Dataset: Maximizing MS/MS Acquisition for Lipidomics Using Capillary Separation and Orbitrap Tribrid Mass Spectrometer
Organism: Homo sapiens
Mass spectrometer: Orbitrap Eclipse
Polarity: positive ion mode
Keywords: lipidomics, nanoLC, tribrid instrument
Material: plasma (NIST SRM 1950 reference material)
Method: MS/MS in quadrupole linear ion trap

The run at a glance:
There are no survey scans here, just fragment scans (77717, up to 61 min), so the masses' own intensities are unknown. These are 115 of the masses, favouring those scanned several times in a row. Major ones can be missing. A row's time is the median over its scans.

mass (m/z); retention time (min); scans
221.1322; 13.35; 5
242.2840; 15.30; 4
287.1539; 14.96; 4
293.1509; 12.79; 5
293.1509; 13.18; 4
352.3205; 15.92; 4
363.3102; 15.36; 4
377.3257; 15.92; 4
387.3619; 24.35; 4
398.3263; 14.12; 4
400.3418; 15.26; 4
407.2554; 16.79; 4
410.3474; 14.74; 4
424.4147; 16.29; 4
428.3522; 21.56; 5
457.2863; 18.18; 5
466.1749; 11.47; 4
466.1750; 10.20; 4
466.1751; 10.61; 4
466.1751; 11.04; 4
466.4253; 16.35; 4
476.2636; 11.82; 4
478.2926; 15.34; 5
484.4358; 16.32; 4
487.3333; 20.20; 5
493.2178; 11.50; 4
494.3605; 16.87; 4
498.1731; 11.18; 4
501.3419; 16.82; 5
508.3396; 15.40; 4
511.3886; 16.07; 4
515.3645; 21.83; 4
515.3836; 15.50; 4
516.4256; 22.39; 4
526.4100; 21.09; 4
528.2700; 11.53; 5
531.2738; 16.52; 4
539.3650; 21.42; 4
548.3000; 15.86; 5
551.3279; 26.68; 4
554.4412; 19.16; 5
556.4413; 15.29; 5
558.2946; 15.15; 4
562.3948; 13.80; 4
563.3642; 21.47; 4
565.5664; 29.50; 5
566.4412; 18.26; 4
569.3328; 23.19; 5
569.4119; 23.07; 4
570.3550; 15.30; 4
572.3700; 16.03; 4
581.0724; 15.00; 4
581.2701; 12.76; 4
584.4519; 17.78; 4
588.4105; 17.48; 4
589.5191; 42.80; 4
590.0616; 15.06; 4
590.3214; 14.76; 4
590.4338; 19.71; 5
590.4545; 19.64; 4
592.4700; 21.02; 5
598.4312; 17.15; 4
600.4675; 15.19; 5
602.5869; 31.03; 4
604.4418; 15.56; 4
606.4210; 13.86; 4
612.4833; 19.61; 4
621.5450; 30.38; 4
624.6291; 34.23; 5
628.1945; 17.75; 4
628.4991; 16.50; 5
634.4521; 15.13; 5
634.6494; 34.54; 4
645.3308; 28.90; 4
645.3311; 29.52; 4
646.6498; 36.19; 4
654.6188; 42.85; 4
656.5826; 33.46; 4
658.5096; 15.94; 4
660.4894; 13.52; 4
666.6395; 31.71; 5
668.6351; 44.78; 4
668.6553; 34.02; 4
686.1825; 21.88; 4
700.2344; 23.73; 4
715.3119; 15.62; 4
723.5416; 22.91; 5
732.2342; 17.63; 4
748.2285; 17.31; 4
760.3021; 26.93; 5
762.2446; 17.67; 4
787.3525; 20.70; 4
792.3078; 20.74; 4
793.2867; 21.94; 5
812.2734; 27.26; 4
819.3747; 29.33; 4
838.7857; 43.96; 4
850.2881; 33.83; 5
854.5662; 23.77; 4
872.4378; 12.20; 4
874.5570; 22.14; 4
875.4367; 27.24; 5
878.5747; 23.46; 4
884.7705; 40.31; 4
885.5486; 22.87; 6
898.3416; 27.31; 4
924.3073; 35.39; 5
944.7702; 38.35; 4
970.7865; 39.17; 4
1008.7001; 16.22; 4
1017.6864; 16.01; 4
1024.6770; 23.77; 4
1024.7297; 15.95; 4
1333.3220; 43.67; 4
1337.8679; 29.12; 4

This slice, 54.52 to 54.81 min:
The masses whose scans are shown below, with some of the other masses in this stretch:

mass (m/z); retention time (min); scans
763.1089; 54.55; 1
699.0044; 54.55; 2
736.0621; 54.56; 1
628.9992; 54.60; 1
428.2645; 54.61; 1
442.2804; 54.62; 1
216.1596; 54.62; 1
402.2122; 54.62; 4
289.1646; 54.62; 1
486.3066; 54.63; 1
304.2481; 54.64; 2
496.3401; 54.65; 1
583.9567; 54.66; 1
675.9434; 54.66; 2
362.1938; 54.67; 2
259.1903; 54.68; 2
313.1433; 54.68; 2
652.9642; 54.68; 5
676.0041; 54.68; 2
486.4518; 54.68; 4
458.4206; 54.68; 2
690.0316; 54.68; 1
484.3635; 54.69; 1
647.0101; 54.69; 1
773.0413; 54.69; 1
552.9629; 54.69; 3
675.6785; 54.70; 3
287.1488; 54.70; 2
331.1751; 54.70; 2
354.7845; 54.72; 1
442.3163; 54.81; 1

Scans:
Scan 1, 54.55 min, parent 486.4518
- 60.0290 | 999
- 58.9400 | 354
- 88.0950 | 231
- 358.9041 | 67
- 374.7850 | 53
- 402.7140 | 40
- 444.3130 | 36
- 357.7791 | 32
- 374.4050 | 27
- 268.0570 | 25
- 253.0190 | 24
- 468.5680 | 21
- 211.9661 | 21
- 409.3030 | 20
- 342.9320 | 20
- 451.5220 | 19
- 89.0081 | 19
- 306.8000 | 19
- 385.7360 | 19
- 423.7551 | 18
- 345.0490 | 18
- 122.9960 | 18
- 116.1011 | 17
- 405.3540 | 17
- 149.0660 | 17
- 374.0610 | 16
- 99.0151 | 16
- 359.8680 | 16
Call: Best ion formula, uncertain: C29H60NO4+. Much of the strong signal is not assigned to this ion.

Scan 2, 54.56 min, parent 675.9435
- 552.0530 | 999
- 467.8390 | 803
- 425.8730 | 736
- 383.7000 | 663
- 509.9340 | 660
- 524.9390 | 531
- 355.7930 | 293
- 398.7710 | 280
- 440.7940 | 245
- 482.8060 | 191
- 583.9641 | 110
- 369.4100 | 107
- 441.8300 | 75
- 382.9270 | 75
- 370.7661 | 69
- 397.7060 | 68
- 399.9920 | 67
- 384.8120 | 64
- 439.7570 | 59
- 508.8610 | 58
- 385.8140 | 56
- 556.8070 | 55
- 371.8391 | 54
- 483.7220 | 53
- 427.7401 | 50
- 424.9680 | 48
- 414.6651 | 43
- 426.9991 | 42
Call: Likely inorganic or metal-containing ion. Estimated probability 0.65.

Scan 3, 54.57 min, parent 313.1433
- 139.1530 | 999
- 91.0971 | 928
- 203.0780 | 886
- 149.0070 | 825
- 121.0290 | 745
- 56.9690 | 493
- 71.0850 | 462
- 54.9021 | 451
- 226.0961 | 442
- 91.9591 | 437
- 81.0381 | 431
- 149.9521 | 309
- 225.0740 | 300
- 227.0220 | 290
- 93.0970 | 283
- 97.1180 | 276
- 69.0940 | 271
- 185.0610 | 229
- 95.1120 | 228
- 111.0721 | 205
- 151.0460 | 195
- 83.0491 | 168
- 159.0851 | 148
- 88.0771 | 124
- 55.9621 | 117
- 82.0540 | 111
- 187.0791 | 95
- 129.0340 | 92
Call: No confident formula. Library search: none.

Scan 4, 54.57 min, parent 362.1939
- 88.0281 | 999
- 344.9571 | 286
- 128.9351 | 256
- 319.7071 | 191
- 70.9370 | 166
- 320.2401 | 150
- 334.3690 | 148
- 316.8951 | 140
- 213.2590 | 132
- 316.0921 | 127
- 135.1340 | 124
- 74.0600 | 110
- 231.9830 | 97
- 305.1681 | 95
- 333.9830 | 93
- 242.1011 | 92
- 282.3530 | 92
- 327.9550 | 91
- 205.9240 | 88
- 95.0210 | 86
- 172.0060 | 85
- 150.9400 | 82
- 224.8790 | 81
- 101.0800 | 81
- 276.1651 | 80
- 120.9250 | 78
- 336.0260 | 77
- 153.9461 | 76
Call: Best ion formula, uncertain: C18H29NNaO5+. Another ion of the same compound would help confirm this.

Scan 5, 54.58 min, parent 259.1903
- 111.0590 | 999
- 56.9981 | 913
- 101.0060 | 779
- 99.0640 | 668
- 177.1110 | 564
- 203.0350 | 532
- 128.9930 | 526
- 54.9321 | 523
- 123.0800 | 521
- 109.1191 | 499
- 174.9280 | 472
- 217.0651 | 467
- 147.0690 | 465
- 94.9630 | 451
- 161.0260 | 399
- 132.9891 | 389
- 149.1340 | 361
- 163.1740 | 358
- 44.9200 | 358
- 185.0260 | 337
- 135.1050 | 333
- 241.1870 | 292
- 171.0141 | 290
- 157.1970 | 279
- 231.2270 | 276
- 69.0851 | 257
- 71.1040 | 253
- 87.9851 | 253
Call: Best ion formula, uncertain: C14H27O4+. Much of the strong signal is not assigned to this ion.

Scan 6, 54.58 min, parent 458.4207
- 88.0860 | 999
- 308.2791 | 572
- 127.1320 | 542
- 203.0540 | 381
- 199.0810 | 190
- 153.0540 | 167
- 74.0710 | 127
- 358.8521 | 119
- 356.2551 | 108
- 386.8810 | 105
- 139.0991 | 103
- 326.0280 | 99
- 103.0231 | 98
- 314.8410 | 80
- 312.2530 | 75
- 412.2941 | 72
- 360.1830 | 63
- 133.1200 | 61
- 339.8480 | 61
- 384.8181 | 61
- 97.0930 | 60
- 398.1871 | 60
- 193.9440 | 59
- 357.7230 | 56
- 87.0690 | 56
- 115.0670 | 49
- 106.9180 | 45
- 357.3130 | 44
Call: No confident formula. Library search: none.

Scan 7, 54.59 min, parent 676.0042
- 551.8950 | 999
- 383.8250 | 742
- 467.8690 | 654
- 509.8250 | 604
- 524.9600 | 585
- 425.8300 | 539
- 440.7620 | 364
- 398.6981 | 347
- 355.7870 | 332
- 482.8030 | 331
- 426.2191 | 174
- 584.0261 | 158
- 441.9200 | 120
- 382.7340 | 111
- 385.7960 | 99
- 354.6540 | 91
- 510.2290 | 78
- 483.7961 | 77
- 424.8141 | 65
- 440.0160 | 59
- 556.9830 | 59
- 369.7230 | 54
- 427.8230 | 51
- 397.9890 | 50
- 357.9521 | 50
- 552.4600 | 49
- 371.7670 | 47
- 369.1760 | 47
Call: Likely inorganic or metal-containing ion. Estimated probability 0.65.

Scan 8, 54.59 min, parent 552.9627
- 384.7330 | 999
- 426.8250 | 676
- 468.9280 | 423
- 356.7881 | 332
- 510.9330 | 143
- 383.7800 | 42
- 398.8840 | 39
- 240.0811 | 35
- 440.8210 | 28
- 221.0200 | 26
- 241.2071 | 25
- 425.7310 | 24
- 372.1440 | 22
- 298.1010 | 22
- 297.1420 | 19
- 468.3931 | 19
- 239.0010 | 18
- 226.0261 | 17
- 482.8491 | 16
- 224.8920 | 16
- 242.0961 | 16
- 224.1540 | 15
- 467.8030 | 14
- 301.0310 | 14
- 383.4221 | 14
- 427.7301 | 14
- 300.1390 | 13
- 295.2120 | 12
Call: Likely inorganic or metal-containing ion. Estimated probability 0.65.

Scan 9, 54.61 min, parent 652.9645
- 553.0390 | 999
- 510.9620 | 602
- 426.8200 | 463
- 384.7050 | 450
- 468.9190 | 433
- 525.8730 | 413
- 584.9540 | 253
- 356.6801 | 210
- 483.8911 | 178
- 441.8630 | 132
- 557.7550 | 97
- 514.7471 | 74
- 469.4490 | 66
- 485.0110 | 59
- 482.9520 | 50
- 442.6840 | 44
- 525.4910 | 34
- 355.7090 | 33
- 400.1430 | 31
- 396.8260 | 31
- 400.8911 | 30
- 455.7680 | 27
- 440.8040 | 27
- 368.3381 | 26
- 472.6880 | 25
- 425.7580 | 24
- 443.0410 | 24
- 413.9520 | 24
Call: Likely inorganic or metal-containing ion. Estimated probability 0.65.

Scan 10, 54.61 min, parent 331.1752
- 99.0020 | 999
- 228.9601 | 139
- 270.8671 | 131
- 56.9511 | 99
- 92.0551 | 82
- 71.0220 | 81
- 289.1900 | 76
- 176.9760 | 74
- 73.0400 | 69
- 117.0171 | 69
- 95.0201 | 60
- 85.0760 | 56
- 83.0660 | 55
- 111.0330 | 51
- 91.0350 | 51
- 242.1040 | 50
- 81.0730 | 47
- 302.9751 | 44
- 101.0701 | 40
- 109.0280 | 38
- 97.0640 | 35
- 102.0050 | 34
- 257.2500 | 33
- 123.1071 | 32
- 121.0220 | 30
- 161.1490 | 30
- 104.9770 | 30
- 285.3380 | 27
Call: No confident formula. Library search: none.

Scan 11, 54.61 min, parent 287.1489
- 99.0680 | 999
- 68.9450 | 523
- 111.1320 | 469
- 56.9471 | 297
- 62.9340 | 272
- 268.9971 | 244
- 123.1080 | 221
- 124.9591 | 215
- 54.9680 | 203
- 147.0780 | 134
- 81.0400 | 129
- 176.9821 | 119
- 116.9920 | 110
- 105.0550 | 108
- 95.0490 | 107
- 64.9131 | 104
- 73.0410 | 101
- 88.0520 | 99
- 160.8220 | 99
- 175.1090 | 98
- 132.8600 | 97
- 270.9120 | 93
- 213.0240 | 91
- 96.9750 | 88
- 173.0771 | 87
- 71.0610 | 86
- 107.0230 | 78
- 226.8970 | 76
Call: No confident formula. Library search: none.

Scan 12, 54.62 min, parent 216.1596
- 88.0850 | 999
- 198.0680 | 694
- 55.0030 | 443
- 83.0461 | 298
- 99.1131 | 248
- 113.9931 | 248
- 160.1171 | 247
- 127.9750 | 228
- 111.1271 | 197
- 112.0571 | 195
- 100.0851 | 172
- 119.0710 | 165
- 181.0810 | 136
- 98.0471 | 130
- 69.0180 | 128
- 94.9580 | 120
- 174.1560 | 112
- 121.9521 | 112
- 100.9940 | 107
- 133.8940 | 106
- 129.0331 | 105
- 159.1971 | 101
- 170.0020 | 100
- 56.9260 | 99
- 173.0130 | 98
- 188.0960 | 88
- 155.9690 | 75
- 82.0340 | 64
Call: Best ion formula, uncertain: C11H22NO3+. Much of the strong signal is not assigned to this ion.

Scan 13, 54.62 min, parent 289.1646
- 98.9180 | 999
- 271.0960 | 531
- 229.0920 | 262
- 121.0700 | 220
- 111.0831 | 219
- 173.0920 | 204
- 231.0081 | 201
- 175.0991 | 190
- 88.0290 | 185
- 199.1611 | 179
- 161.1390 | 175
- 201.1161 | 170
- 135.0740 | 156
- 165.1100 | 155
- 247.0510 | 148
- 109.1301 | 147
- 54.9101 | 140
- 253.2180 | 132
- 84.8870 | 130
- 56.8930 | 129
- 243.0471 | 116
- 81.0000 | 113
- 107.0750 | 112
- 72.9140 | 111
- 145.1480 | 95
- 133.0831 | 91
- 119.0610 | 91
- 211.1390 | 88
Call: No confident formula. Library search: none.

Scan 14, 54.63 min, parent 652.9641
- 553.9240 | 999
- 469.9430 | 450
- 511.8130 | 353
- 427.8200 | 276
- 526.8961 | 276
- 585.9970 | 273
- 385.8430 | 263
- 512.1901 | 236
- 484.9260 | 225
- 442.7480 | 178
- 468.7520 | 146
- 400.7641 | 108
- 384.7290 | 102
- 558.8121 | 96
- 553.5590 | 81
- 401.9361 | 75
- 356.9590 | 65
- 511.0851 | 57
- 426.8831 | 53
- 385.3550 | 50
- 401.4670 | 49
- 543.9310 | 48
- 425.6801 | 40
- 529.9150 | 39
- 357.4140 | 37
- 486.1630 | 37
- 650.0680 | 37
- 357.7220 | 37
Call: Likely inorganic or metal-containing ion. Estimated probability 0.65.

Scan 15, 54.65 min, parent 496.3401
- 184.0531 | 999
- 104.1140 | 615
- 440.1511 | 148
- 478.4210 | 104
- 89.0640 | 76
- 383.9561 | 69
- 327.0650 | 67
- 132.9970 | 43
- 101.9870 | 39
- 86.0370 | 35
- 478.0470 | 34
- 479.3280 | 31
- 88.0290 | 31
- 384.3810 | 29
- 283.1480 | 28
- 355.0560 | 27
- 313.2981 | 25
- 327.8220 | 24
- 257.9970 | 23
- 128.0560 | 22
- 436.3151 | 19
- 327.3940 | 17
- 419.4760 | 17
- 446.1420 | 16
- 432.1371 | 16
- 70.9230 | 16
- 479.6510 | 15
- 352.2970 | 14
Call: Best ion formula, uncertain: C24H51NO7P+. A better scan would help confirm this.

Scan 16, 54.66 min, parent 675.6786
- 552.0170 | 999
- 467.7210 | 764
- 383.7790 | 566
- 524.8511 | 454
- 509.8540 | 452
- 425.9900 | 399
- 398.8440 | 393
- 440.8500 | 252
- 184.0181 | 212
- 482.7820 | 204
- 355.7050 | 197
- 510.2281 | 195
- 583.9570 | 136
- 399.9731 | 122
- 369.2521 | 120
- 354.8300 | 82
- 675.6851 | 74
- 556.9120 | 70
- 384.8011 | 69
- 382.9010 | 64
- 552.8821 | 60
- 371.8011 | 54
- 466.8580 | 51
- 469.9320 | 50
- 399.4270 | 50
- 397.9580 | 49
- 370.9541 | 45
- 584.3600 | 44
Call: Likely inorganic or metal-containing ion. Estimated probability 0.65.

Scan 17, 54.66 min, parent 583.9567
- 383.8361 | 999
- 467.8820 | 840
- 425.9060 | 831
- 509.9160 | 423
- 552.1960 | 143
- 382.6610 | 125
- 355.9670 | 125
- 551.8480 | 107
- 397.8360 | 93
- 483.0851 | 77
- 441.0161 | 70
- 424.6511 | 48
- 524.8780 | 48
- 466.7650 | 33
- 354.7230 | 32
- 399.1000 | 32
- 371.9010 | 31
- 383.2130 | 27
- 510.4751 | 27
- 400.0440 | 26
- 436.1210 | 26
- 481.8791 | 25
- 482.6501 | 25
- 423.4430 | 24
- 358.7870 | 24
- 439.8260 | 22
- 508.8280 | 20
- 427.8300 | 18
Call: Likely inorganic or metal-containing ion. Estimated probability 0.65.

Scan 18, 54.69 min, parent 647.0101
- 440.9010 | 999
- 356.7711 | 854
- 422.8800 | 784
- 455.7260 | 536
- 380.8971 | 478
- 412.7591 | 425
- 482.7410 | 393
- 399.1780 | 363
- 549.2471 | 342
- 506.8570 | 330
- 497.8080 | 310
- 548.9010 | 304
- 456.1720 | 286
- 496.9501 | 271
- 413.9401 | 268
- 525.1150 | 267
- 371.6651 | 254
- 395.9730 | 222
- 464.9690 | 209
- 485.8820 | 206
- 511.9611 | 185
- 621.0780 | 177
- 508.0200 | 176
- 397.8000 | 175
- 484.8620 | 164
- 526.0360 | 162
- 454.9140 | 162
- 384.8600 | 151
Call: Likely inorganic or metal-containing ion. Estimated probability 0.65.

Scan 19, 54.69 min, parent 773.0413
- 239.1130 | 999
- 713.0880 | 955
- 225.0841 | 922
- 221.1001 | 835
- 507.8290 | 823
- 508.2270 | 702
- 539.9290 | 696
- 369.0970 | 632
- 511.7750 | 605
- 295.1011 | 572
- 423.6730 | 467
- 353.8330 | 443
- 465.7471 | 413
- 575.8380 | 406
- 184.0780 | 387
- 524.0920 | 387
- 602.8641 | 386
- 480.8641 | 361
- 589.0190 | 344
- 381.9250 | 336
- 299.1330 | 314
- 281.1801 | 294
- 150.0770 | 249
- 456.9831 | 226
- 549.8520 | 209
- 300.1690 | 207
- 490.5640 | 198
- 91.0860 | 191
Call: No confident formula. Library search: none.

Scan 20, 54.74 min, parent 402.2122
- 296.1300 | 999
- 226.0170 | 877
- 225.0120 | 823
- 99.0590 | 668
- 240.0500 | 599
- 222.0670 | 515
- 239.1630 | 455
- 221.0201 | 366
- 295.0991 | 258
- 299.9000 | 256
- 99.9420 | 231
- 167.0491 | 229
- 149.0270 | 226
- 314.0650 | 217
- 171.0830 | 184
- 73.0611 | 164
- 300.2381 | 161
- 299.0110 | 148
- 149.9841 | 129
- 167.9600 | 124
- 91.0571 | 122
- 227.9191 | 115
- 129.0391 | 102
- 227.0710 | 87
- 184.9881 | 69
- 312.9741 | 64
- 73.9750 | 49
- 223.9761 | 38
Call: Likely siloxane background ion. A better scan would help confirm this. Estimated probability 0.93.

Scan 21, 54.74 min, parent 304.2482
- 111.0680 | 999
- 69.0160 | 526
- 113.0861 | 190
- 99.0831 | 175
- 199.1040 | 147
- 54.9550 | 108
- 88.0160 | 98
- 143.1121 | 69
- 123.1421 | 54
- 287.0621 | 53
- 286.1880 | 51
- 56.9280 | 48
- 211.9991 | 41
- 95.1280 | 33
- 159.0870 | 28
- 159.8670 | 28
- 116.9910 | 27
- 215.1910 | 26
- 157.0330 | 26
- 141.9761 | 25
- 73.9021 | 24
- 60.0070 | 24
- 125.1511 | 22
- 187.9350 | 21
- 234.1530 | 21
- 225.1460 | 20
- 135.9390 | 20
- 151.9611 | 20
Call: Best ion formula, uncertain: C16H34NO4+. Much of the strong signal is not assigned to this ion.

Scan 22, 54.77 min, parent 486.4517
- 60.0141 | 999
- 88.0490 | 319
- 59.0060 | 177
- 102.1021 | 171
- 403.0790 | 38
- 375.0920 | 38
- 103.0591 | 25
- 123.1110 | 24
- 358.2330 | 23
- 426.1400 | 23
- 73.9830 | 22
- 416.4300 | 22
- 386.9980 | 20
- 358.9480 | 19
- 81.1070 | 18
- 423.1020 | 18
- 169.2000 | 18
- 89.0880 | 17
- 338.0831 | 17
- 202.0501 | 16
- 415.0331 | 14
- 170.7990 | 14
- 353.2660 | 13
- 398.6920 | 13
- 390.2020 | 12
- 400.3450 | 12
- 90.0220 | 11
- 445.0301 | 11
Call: Best ion formula, uncertain: C29H60NO4+. Much of the strong signal is not assigned to this ion.

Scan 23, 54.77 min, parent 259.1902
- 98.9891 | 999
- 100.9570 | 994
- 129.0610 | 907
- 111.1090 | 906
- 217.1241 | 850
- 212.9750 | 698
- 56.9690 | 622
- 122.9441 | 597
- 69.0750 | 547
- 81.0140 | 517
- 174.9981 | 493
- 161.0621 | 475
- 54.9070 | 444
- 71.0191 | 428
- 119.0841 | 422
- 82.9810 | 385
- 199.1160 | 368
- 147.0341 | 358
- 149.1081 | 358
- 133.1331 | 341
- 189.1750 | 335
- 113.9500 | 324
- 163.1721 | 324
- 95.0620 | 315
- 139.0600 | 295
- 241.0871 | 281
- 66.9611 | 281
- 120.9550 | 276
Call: No confident formula. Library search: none.

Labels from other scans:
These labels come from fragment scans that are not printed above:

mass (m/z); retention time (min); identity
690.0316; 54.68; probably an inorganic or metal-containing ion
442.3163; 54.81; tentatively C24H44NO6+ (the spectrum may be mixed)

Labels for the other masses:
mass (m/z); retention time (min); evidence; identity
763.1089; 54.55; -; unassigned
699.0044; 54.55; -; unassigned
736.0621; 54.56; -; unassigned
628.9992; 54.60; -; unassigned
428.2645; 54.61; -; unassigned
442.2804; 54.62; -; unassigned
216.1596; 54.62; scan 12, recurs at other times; tentatively C11H22NO3+ (the spectrum may be mixed) (perhaps background, or a peak's tail)
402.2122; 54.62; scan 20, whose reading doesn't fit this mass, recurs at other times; unassigned (perhaps background, or a peak's tail)
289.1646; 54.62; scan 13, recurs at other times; unassigned (perhaps background, or a peak's tail)
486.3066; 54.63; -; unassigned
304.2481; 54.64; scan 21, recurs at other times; tentatively C16H34NO4+ (the spectrum may be mixed) (perhaps background, or a peak's tail)
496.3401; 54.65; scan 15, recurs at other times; tentatively C24H51NO7P+ (perhaps background, or a peak's tail)
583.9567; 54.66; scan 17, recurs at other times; probably an inorganic or metal-containing ion (perhaps background, or a peak's tail)
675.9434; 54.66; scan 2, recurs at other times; probably an inorganic or metal-containing ion (perhaps background, or a peak's tail)
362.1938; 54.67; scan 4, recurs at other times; tentatively C18H29NNaO5+ (perhaps background, or a peak's tail)
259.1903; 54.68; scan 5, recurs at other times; tentatively C14H27O4+ (the spectrum may be mixed) (perhaps background, or a peak's tail)
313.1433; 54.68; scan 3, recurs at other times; unassigned (perhaps background, or a peak's tail)
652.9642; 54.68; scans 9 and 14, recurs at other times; probably an inorganic or metal-containing ion (perhaps background, or a peak's tail)
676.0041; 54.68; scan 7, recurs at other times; probably an inorganic or metal-containing ion (perhaps background, or a peak's tail)
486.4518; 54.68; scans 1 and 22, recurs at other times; tentatively C29H60NO4+ (the spectrum may be mixed) (perhaps background, or a peak's tail)
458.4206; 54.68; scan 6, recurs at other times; unassigned (perhaps background, or a peak's tail)
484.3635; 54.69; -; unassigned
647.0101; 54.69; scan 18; probably an inorganic or metal-containing ion
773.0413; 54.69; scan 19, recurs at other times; unassigned (perhaps background, or a peak's tail)
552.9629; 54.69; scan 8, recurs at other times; probably an inorganic or metal-containing ion (perhaps background, or a peak's tail)
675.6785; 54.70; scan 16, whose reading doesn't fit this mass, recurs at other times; unassigned (perhaps background, or a peak's tail)
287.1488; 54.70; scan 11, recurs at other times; unassigned (perhaps background, or a peak's tail)
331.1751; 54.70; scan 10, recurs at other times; unassigned (perhaps background, or a peak's tail)
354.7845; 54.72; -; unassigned